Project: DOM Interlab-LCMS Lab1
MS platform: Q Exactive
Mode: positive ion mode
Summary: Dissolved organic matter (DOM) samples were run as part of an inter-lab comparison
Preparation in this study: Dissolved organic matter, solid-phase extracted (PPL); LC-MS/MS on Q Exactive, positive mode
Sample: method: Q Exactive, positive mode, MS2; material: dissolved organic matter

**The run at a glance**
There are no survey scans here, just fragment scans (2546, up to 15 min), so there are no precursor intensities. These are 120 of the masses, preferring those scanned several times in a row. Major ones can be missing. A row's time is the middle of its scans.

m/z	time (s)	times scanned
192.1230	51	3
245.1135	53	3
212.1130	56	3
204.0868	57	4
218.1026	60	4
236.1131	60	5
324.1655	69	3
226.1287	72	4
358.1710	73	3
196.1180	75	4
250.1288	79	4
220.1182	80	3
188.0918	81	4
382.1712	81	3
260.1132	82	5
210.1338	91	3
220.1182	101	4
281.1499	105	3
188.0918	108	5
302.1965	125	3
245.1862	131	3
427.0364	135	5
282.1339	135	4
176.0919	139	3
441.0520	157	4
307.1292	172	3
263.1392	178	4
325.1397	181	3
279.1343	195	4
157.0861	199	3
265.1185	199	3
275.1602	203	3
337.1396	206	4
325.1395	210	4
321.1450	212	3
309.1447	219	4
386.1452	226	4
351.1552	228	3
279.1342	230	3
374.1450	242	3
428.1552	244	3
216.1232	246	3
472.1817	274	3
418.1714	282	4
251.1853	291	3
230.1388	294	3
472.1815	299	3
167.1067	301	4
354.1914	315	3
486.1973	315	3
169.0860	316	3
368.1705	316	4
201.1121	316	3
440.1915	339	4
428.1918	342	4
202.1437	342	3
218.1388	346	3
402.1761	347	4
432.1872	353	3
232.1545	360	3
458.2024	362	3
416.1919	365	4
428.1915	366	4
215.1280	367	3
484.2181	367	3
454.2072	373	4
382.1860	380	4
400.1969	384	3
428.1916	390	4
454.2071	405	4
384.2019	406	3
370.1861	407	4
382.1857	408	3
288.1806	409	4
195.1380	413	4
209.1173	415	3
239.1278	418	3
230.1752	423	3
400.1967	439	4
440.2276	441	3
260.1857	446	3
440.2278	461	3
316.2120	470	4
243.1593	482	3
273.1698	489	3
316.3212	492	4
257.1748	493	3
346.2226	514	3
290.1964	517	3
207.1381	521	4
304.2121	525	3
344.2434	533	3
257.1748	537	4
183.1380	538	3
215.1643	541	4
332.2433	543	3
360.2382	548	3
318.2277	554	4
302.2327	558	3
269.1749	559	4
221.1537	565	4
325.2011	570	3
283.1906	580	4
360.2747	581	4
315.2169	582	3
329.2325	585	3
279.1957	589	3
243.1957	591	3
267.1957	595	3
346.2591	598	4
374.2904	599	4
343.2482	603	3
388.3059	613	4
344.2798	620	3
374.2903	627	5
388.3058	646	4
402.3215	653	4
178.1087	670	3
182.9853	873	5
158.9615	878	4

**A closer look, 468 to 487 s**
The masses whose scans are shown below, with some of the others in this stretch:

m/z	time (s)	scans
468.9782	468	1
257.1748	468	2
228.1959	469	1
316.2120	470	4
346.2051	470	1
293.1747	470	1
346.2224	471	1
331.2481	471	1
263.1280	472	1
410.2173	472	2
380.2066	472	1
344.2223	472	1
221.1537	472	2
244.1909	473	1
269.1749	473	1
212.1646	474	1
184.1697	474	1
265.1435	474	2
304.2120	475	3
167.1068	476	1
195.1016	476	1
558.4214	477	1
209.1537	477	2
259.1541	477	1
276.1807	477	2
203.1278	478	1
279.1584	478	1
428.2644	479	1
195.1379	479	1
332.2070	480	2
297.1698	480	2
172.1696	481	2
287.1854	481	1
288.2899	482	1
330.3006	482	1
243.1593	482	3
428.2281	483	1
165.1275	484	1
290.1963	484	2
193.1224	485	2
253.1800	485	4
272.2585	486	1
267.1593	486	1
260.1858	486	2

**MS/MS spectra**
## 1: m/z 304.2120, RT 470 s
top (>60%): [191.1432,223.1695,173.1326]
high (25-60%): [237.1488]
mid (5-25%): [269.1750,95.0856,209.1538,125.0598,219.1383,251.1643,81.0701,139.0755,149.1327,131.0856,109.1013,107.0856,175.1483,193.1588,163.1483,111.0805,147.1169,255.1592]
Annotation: The ion is C15H30NO5+. (p = 1.00).
Peak formulas, by exact mass:
269.1750: C15H25O4+
255.1592: C14H23O4+
251.1643: C15H23O3+
237.1488: C14H21O3+
223.1695: C14H23O2+
219.1383: C14H19O2+
209.1538: C13H21O2+
193.1588: C13H21O+
191.1432: C13H19O+
175.1483: C13H19+
173.1326: C13H17+
163.1483: C12H19+
149.1327: C11H17+
147.1169: C11H15+
139.0755: C8H11O2+
131.0856: C10H11+
125.0598: C7H9O2+
111.0805: C7H11O+
109.1013: C8H13+
107.0856: C8H11+
95.0856: C7H11+
81.0701: C6H9+

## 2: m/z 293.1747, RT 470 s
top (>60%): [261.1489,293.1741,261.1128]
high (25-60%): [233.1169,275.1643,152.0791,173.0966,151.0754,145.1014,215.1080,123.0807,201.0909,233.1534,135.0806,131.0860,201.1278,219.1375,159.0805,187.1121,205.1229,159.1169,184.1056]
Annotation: The ion is C17H25O4+. (p = 1.00).
Peak formulas, by exact mass:
293.1741: C17H25O4+ precursor
275.1643: C17H23O3+
261.1489: C16H21O3+
233.1534: C15H21O2+
233.1169: C14H17O3+
219.1375: C14H19O2+
205.1229: C13H17O2+
201.1278: C14H17O+
187.1121: C13H15O+
173.0966: C12H13O+
159.1169: C12H15+
159.0805: C11H11O+
151.0754: C9H11O2+
145.1014: C11H13+
135.0806: C9H11O+
131.0860: C10H11+
123.0807: C8H11O+

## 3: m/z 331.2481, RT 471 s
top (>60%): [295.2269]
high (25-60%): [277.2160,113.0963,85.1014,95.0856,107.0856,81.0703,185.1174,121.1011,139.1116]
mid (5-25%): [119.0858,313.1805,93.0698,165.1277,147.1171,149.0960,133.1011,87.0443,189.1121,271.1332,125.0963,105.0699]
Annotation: Ion C18H35O5+, likely [M+H]+ of C18H34O5; structure open. (p = 0.92).
Peak formulas, by exact mass:
295.2269: C18H31O3+
277.2160: C18H29O2+
189.1121: C9H17O4+
185.1174: C10H17O3+
165.1277: C11H17O+
149.0960: C10H13O+
147.1171: C11H15+
139.1116: C9H15O+
133.1011: C10H13+
125.0963: C8H13O+
121.1011: C9H13+
119.0858: C9H11+
113.0963: C7H13O+
107.0856: C8H11+
105.0699: C8H9+
95.0856: C7H11+
93.0698: C7H9+
87.0443: C4H7O2+
85.1014: C6H13+
81.0703: C6H9+

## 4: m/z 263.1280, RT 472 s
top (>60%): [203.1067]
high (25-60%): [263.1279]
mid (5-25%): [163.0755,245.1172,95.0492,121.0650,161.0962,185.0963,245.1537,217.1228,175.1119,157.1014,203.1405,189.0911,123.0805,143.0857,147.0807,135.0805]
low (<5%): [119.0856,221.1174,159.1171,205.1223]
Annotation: The ion is C15H19O4+. (p = 1.00).
Peak formulas, by exact mass:
263.1279: C15H19O4+ precursor
245.1172: C15H17O3+
221.1174: C13H17O3+
217.1228: C14H17O2+
205.1223: C13H17O2+
203.1067: C13H15O2+
189.0911: C12H13O2+
185.0963: C13H13O+
175.1119: C12H15O+
163.0755: C10H11O2+
161.0962: C11H13O+
159.1171: C12H15+
157.1014: C12H13+
147.0807: C10H11O+
143.0857: C11H11+
135.0805: C9H11O+
123.0805: C8H11O+
121.0650: C8H9O+
119.0856: C9H11+
95.0492: C6H7O+

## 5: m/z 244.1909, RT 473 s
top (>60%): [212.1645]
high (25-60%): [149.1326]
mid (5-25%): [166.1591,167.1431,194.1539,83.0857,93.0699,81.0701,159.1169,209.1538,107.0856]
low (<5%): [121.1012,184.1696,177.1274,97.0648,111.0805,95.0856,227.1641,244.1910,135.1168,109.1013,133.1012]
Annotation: Ion C13H26NO3+, likely [M+H]+ of C13H25NO3; structure open. (p = 1.00).
Peak formulas, by exact mass:
244.1910: C13H26NO3+ precursor
212.1645: C12H22NO2+
209.1538: C13H21O2+
194.1539: C12H20NO+
184.1696: C11H22NO+
167.1431: C11H19O+
166.1591: C11H20N+
159.1169: C12H15+
149.1326: C11H17+
121.1012: C9H13+
107.0856: C8H11+
93.0699: C7H9+
83.0857: C6H11+
81.0701: C6H9+

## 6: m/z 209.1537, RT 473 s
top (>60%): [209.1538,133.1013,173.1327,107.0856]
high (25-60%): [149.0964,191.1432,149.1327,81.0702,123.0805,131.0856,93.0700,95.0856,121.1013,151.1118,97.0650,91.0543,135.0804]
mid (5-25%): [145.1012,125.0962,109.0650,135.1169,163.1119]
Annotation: The ion is C13H21O2+. (p = 1.00).
Peak formulas, by exact mass:
209.1538: C13H21O2+ precursor
191.1432: C13H19O+
173.1327: C13H17+
163.1119: C11H15O+
151.1118: C10H15O+
149.1327: C11H17+
149.0964: C10H13O+
145.1012: C11H13+
135.1169: C10H15+
135.0804: C9H11O+
133.1013: C10H13+
131.0856: C10H11+
125.0962: C8H13O+
123.0805: C8H11O+
121.1013: C9H13+
109.0650: C7H9O+
107.0856: C8H11+
97.0650: C6H9O+
95.0856: C7H11+
93.0700: C7H9+
91.0543: C7H7+
81.0702: C6H9+

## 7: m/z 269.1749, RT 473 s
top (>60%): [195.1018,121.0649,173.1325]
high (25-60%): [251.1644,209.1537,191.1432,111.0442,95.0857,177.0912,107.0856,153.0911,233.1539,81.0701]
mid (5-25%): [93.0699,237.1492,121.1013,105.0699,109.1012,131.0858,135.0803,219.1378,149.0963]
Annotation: The ion is C15H25O4+. (p = 1.00).
Peak formulas, by exact mass:
251.1644: C15H23O3+
237.1492: C14H21O3+
233.1539: C15H21O2+
219.1378: C14H19O2+
209.1537: C13H21O2+
195.1018: C11H15O3+
191.1432: C13H19O+
173.1325: C13H17+
153.0911: C9H13O2+
149.0963: C10H13O+
135.0803: C9H11O+
131.0858: C10H11+
121.1013: C9H13+
121.0649: C8H9O+
111.0442: C6H7O2+
109.1012: C8H13+
107.0856: C8H11+
105.0699: C8H9+
95.0857: C7H11+
93.0699: C7H9+
81.0701: C6H9+

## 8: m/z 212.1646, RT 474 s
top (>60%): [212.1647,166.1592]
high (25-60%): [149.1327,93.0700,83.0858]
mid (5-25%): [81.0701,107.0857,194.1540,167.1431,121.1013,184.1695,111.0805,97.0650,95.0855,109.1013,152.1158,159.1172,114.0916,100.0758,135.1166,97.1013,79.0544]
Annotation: The ion is C12H22NO2+. (p = 1.00).
Peak formulas, by exact mass:
212.1647: C12H22NO2+ precursor
194.1540: C12H20NO+
184.1695: C11H22NO+
167.1431: C11H19O+
166.1592: C11H20N+
159.1172: C12H15+
149.1327: C11H17+
135.1166: C10H15+
121.1013: C9H13+
114.0916: C6H12NO+
111.0805: C7H11O+
109.1013: C8H13+
107.0857: C8H11+
100.0758: C5H10NO+
97.1013: C7H13+
97.0650: C6H9O+
95.0855: C7H11+
93.0700: C7H9+
83.0858: C6H11+
81.0701: C6H9+
79.0544: C6H7+

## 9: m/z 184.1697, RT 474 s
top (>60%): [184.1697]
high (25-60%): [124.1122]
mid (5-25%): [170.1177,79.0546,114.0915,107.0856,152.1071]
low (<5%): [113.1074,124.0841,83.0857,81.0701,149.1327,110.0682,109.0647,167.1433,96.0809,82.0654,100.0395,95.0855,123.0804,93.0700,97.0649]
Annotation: The ion is C11H22NO+. (p = 0.98).
Peak formulas, by exact mass:
184.1697: C11H22NO+ precursor
167.1433: C11H19O+
149.1327: C11H17+
124.1122: C8H14N+
114.0915: C6H12NO+
107.0856: C8H11+
96.0809: C6H10N+
95.0855: C7H11+
83.0857: C6H11+
82.0654: C5H8N+
81.0701: C6H9+
79.0546: C6H7+

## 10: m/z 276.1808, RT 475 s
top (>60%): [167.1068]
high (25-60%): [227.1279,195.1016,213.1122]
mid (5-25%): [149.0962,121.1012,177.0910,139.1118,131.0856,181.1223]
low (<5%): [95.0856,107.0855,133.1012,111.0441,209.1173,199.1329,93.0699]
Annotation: The ion is C13H26NO5+. (p = 1.00).
Peak formulas, by exact mass:
227.1279: C12H19O4+
213.1122: C11H17O4+
195.1016: C11H15O3+
181.1223: C11H17O2+
177.0910: C11H13O2+
167.1068: C10H15O2+
149.0962: C10H13O+
139.1118: C9H15O+
131.0856: C10H11+
121.1012: C9H13+
107.0855: C8H11+
95.0856: C7H11+

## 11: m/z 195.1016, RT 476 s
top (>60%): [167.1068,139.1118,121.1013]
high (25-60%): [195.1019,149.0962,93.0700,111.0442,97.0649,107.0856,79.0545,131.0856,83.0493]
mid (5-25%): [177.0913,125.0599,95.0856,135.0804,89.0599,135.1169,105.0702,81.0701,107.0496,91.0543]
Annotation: The ion is C11H15O3+. (p = 1.00).
Peak formulas, by exact mass:
195.1019: C11H15O3+ precursor
177.0913: C11H13O2+
167.1068: C10H15O2+
149.0962: C10H13O+
139.1118: C9H15O+
135.0804: C9H11O+
131.0856: C10H11+
125.0599: C7H9O2+
121.1013: C9H13+
111.0442: C6H7O2+
107.0856: C8H11+
107.0496: C7H7O+
105.0702: C8H9+
97.0649: C6H9O+
95.0856: C7H11+
93.0700: C7H9+
91.0543: C7H7+
83.0493: C5H7O+
81.0701: C6H9+
79.0545: C6H7+

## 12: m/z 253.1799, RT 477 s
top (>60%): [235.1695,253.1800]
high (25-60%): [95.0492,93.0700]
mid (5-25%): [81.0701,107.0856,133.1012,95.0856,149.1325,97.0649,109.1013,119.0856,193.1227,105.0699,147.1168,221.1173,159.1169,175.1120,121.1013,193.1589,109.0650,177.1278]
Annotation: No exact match. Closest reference: a known compound, CC1=C(CCC(C)CC(=O)O)C2(C)CCCC(C)(C)C2C(=O)C1 ([M+H]+ 321.2424), shifted by -68.0626 (-C5H8). 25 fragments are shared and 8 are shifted. Ion C15H25O3+, neutral C15H24O3. The link is tentative.
Peak formulas, by exact mass:
253.1800: C15H25O3+ precursor
235.1695: C15H23O2+
193.1227: C12H17O2+
177.1278: C12H17O+
159.1169: C12H15+
149.1325: C11H17+
147.1168: C11H15+
133.1012: C10H13+
121.1013: C9H13+
119.0856: C9H11+
109.1013: C8H13+
109.0650: C7H9O+
107.0856: C8H11+
105.0699: C8H9+
97.0649: C6H9O+
95.0856: C7H11+
95.0492: C6H7O+
93.0700: C7H9+
81.0701: C6H9+

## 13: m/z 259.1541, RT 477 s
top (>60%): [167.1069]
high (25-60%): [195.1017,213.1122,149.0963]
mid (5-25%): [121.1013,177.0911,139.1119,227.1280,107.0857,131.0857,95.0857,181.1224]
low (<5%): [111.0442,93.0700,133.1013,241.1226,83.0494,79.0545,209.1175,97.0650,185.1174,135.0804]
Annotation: Tentatively dimethyl 4-oxoundecanedioate, COC(=O)CCCCCCC(=O)CCC(=O)OC or a related isomer (C13H22O5, [M+H]+). (p = 0.51).
Candidates for C13H22O5 [M+H]+, with the chance of each:
dimethyl 4-oxoundecanedioate, COC(=O)CCCCCCC(=O)CCC(=O)OC 14%
other 86%
Peak formulas, by exact mass:
227.1280: C12H19O4+
213.1122: C11H17O4+
195.1017: C11H15O3+
181.1224: C11H17O2+
177.0911: C11H13O2+
167.1069: C10H15O2+
149.0963: C10H13O+
139.1119: C9H15O+
133.1013: C10H13+
131.0857: C10H11+
121.1013: C9H13+
111.0442: C6H7O2+
107.0857: C8H11+
95.0857: C7H11+
93.0700: C7H9+

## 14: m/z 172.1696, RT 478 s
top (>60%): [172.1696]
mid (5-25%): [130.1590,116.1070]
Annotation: Ion C10H22NO+, likely [M+H]+ of C10H21NO; structure open. (p = 0.99).
Candidates for C10H21NO [M+H]+, with the chance of each:
N,N-Dibutylacetamide, CCCCN(CCCC)C(C)=O 39%
other 61%
Peak formulas, by exact mass:
172.1696: C10H22NO+ precursor
130.1590: C8H20N+
116.1070: C6H14NO+

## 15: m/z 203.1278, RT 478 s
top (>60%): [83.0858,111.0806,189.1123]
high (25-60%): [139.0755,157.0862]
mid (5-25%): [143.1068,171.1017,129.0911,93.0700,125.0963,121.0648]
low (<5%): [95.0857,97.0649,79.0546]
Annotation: Ion C10H19O4+, likely [M+H]+ of C10H18O4; structure open. (p = 0.99).
Candidates for C10H18O4 [M+H]+, with the chance of each:
8-ethoxy-8-oxooctanoic acid, CCOC(=O)CCCCCCC(=O)O 18%
Dimethyl suberate, COC(=O)CCCCCCC(=O)OC 13%
Sebacic acid, O=C(O)CCCCCCCCC(=O)O 9%
COC(=O)CCCCCCCC(=O)O 8%
other 52%
Peak formulas, by exact mass:
189.1123: C9H17O4+
171.1017: C9H15O3+
157.0862: C8H13O3+
143.1068: C8H15O2+
139.0755: C8H11O2+
129.0911: C7H13O2+
125.0963: C8H13O+
121.0648: C8H9O+
111.0806: C7H11O+
93.0700: C7H9+
83.0858: C6H11+

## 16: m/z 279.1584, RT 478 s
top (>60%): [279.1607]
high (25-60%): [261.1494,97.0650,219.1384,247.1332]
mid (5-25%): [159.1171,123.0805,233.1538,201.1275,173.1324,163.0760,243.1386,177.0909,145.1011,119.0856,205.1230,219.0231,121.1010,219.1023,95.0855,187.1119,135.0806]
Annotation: The ion is C16H23O4+. (p = 1.00).
Peak formulas, by exact mass:
279.1607: C16H23O4+ precursor
261.1494: C16H21O3+
247.1332: C15H19O3+
243.1386: C16H19O2+
233.1538: C15H21O2+
219.1384: C14H19O2+
219.1023: C13H15O3+
205.1230: C13H17O2+
201.1275: C14H17O+
187.1119: C13H15O+
177.0909: C11H13O2+
173.1324: C13H17+
163.0760: C10H11O2+
159.1171: C12H15+
145.1011: C11H13+
135.0806: C9H11O+
123.0805: C8H11O+
121.1010: C9H13+
119.0856: C9H11+
97.0650: C6H9O+
95.0855: C7H11+

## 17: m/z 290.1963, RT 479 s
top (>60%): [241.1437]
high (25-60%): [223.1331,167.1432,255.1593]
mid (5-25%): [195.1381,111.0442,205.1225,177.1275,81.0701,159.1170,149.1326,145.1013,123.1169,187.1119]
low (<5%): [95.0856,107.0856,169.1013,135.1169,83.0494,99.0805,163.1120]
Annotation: Ion C14H28NO5+, likely [M+NH4]+ of C14H24O5; structure open. (p = 0.99).
Peak formulas, by exact mass:
255.1593: C14H23O4+
241.1437: C13H21O4+
223.1331: C13H19O3+
205.1225: C13H17O2+
195.1381: C12H19O2+
187.1119: C13H15O+
177.1275: C12H17O+
167.1432: C11H19O+
159.1170: C12H15+
149.1326: C11H17+
145.1013: C11H13+
123.1169: C9H15+
111.0442: C6H7O2+
95.0856: C7H11+
81.0701: C6H9+

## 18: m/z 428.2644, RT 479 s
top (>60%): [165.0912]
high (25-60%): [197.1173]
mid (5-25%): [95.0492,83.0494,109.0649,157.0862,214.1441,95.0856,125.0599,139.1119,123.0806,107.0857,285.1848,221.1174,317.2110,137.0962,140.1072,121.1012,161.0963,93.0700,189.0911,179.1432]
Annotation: The ion is C22H38NO7+. (p = 1.00).
Peak formulas, by exact mass:
317.2110: C20H29O3+
285.1848: C19H25O2+
221.1174: C13H17O3+
214.1441: C11H20NO3+
197.1173: C11H17O3+
189.0911: C12H13O2+
179.1432: C12H19O+
165.0912: C10H13O2+
161.0963: C11H13O+
157.0862: C8H13O3+
140.1072: C8H14NO+
139.1119: C9H15O+
137.0962: C9H13O+
125.0599: C7H9O2+
123.0806: C8H11O+
121.1012: C9H13+
109.0649: C7H9O+
107.0857: C8H11+
95.0856: C7H11+
95.0492: C6H7O+
93.0700: C7H9+
83.0494: C5H7O+

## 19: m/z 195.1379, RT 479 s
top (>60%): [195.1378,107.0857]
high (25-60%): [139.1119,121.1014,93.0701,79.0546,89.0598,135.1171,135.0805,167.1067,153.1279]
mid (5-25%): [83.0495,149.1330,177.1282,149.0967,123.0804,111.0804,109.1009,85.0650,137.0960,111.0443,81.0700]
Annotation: The ion is C12H19O2+. Possibly formed in the source. (p = 1.00).
Peak formulas, by exact mass:
195.1378: C12H19O2+ precursor
177.1282: C12H17O+
167.1067: C10H15O2+
153.1279: C10H17O+
149.1330: C11H17+
149.0967: C10H13O+
139.1119: C9H15O+
137.0960: C9H13O+
135.1171: C10H15+
135.0805: C9H11O+
123.0804: C8H11O+
121.1014: C9H13+
111.0804: C7H11O+
111.0443: C6H7O2+
109.1009: C8H13+
107.0857: C8H11+
93.0701: C7H9+
85.0650: C5H9O+
83.0495: C5H7O+
81.0700: C6H9+
79.0546: C6H7+

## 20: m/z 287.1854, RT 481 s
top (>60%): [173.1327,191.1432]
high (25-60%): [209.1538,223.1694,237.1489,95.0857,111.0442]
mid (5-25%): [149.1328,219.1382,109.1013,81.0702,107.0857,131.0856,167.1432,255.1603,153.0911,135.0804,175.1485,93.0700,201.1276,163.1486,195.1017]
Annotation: Ion C15H27O5+, likely [M+H]+ of C15H26O5; structure open. (p = 0.99).
Peak formulas, by exact mass:
255.1603: C14H23O4+
237.1489: C14H21O3+
223.1694: C14H23O2+
219.1382: C14H19O2+
209.1538: C13H21O2+
201.1276: C14H17O+
191.1432: C13H19O+
175.1485: C13H19+
173.1327: C13H17+
167.1432: C11H19O+
163.1486: C12H19+
153.0911: C9H13O2+
149.1328: C11H17+
135.0804: C9H11O+
131.0856: C10H11+
111.0442: C6H7O2+
109.1013: C8H13+
107.0857: C8H11+
95.0857: C7H11+
93.0700: C7H9+
81.0702: C6H9+

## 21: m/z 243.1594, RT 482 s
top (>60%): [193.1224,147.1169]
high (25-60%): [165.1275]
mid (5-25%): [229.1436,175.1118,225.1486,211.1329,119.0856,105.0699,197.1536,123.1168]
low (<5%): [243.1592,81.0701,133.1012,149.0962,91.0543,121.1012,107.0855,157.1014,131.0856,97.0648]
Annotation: The ion is C13H23O4+. (p = 1.00).
Peak formulas, by exact mass:
243.1592: C13H23O4+ precursor
229.1436: C12H21O4+
225.1486: C13H21O3+
211.1329: C12H19O3+
197.1536: C12H21O2+
193.1224: C12H17O2+
175.1118: C12H15O+
165.1275: C11H17O+
147.1169: C11H15+
133.1012: C10H13+
123.1168: C9H15+
119.0856: C9H11+
105.0699: C8H9+
81.0701: C6H9+

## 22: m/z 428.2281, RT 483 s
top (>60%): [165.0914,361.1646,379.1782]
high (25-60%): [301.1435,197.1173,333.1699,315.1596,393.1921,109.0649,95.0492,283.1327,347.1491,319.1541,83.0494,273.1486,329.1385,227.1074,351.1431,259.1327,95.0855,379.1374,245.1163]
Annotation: Ion C21H34NO8+, likely [M+NH4]+ of C21H30O8; structure open. (p = 0.96).
Peak formulas, by exact mass:
393.1921: C21H29O7+
361.1646: C20H25O6+
351.1431: C18H23O7+
347.1491: C19H23O6+
333.1699: C19H25O5+
329.1385: C19H21O5+
319.1541: C18H23O5+
315.1596: C19H23O4+
301.1435: C18H21O4+
283.1327: C18H19O3+
227.1074: C15H15O2+
197.1173: C11H17O3+
165.0914: C10H13O2+
109.0649: C7H9O+
95.0855: C7H11+
95.0492: C6H7O+
83.0494: C5H7O+

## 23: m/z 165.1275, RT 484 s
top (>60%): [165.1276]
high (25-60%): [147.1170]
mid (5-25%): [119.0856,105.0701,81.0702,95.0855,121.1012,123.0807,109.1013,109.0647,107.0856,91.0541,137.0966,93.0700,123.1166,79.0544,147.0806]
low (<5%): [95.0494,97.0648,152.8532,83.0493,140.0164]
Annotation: The ion is C11H17O+. (p = 1.00). Likely class: Organooxygen compounds.
Peak formulas, by exact mass:
165.1276: C11H17O+ precursor
147.1170: C11H15+
137.0966: C9H13O+
123.1166: C9H15+
123.0807: C8H11O+
121.1012: C9H13+
119.0856: C9H11+
109.1013: C8H13+
109.0647: C7H9O+
107.0856: C8H11+
105.0701: C8H9+
97.0648: C6H9O+
95.0855: C7H11+
95.0494: C6H7O+
93.0700: C7H9+
91.0541: C7H7+
83.0493: C5H7O+
81.0702: C6H9+
79.0544: C6H7+

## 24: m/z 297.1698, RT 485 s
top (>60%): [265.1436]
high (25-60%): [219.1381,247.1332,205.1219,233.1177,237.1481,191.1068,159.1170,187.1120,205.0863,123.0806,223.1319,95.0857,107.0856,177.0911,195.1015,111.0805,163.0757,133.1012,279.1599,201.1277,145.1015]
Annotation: The ion is C16H25O5+. (p = 1.00).
Peak formulas, by exact mass:
279.1599: C16H23O4+
265.1436: C15H21O4+
247.1332: C15H19O3+
237.1481: C14H21O3+
233.1177: C14H17O3+
219.1381: C14H19O2+
205.1219: C13H17O2+
201.1277: C14H17O+
195.1015: C11H15O3+
191.1068: C12H15O2+
187.1120: C13H15O+
177.0911: C11H13O2+
163.0757: C10H11O2+
159.1170: C12H15+
145.1015: C11H13+
133.1012: C10H13+
123.0806: C8H11O+
111.0805: C7H11O+
107.0856: C8H11+
95.0857: C7H11+

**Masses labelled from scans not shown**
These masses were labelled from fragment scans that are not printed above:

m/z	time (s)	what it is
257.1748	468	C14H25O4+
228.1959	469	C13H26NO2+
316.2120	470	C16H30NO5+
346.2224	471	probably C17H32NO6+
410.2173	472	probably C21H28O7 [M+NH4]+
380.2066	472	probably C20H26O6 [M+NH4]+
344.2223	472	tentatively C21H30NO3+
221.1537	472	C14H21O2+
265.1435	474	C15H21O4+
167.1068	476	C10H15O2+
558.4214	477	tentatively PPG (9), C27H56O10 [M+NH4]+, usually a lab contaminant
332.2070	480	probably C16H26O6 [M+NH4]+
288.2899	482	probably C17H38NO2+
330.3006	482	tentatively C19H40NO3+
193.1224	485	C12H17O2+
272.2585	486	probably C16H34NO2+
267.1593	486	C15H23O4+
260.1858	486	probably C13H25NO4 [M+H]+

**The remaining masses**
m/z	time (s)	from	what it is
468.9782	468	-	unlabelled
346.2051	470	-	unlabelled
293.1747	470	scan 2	C17H25O4+
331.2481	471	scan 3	probably C18H34O5 [M+H]+
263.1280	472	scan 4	C15H19O4+
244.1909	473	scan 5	probably C13H25NO3 [M+H]+
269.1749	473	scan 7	C15H25O4+
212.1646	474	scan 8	C12H22NO2+
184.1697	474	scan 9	C11H22NO+
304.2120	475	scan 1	C15H30NO5+
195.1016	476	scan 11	C11H15O3+
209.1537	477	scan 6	C13H21O2+
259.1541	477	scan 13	tentatively dimethyl 4-oxoundecanedioate or an isomer, C13H22O5 [M+H]+
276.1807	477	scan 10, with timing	probably [M+NH4]+ of the molecule that gives 259.1541 (tentatively dimethyl 4-oxoundecanedioate or an isomer)
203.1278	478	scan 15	probably C10H18O4 [M+H]+
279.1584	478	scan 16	C16H23O4+
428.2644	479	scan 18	C22H38NO7+
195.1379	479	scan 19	C12H19O2+
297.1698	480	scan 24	C16H25O5+
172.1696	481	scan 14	probably C10H21NO [M+H]+
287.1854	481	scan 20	probably C15H26O5 [M+H]+
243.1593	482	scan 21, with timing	probably [M+H-NH3]+ of the molecule that gives 260.1858 (C13H25NO4)
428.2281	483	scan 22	probably C21H30O8 [M+NH4]+
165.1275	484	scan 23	C11H17O+
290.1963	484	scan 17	probably C14H24O5 [M+NH4]+
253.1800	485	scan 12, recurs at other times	probably C15H24O3 [M+H]+ (perhaps background, or a peak's tail)

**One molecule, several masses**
- At 477 s, 2 masses probably come from one molecule, tentatively dimethyl 4-oxoundecanedioate or an isomer (C13H22O5): 259.1541 [M+H]+ and 276.1807 [M+NH4]+.
- At 486 s, 2 masses probably come from one molecule, C13H25NO4: 260.1858 [M+H]+ and 243.1593 [M+H-NH3]+.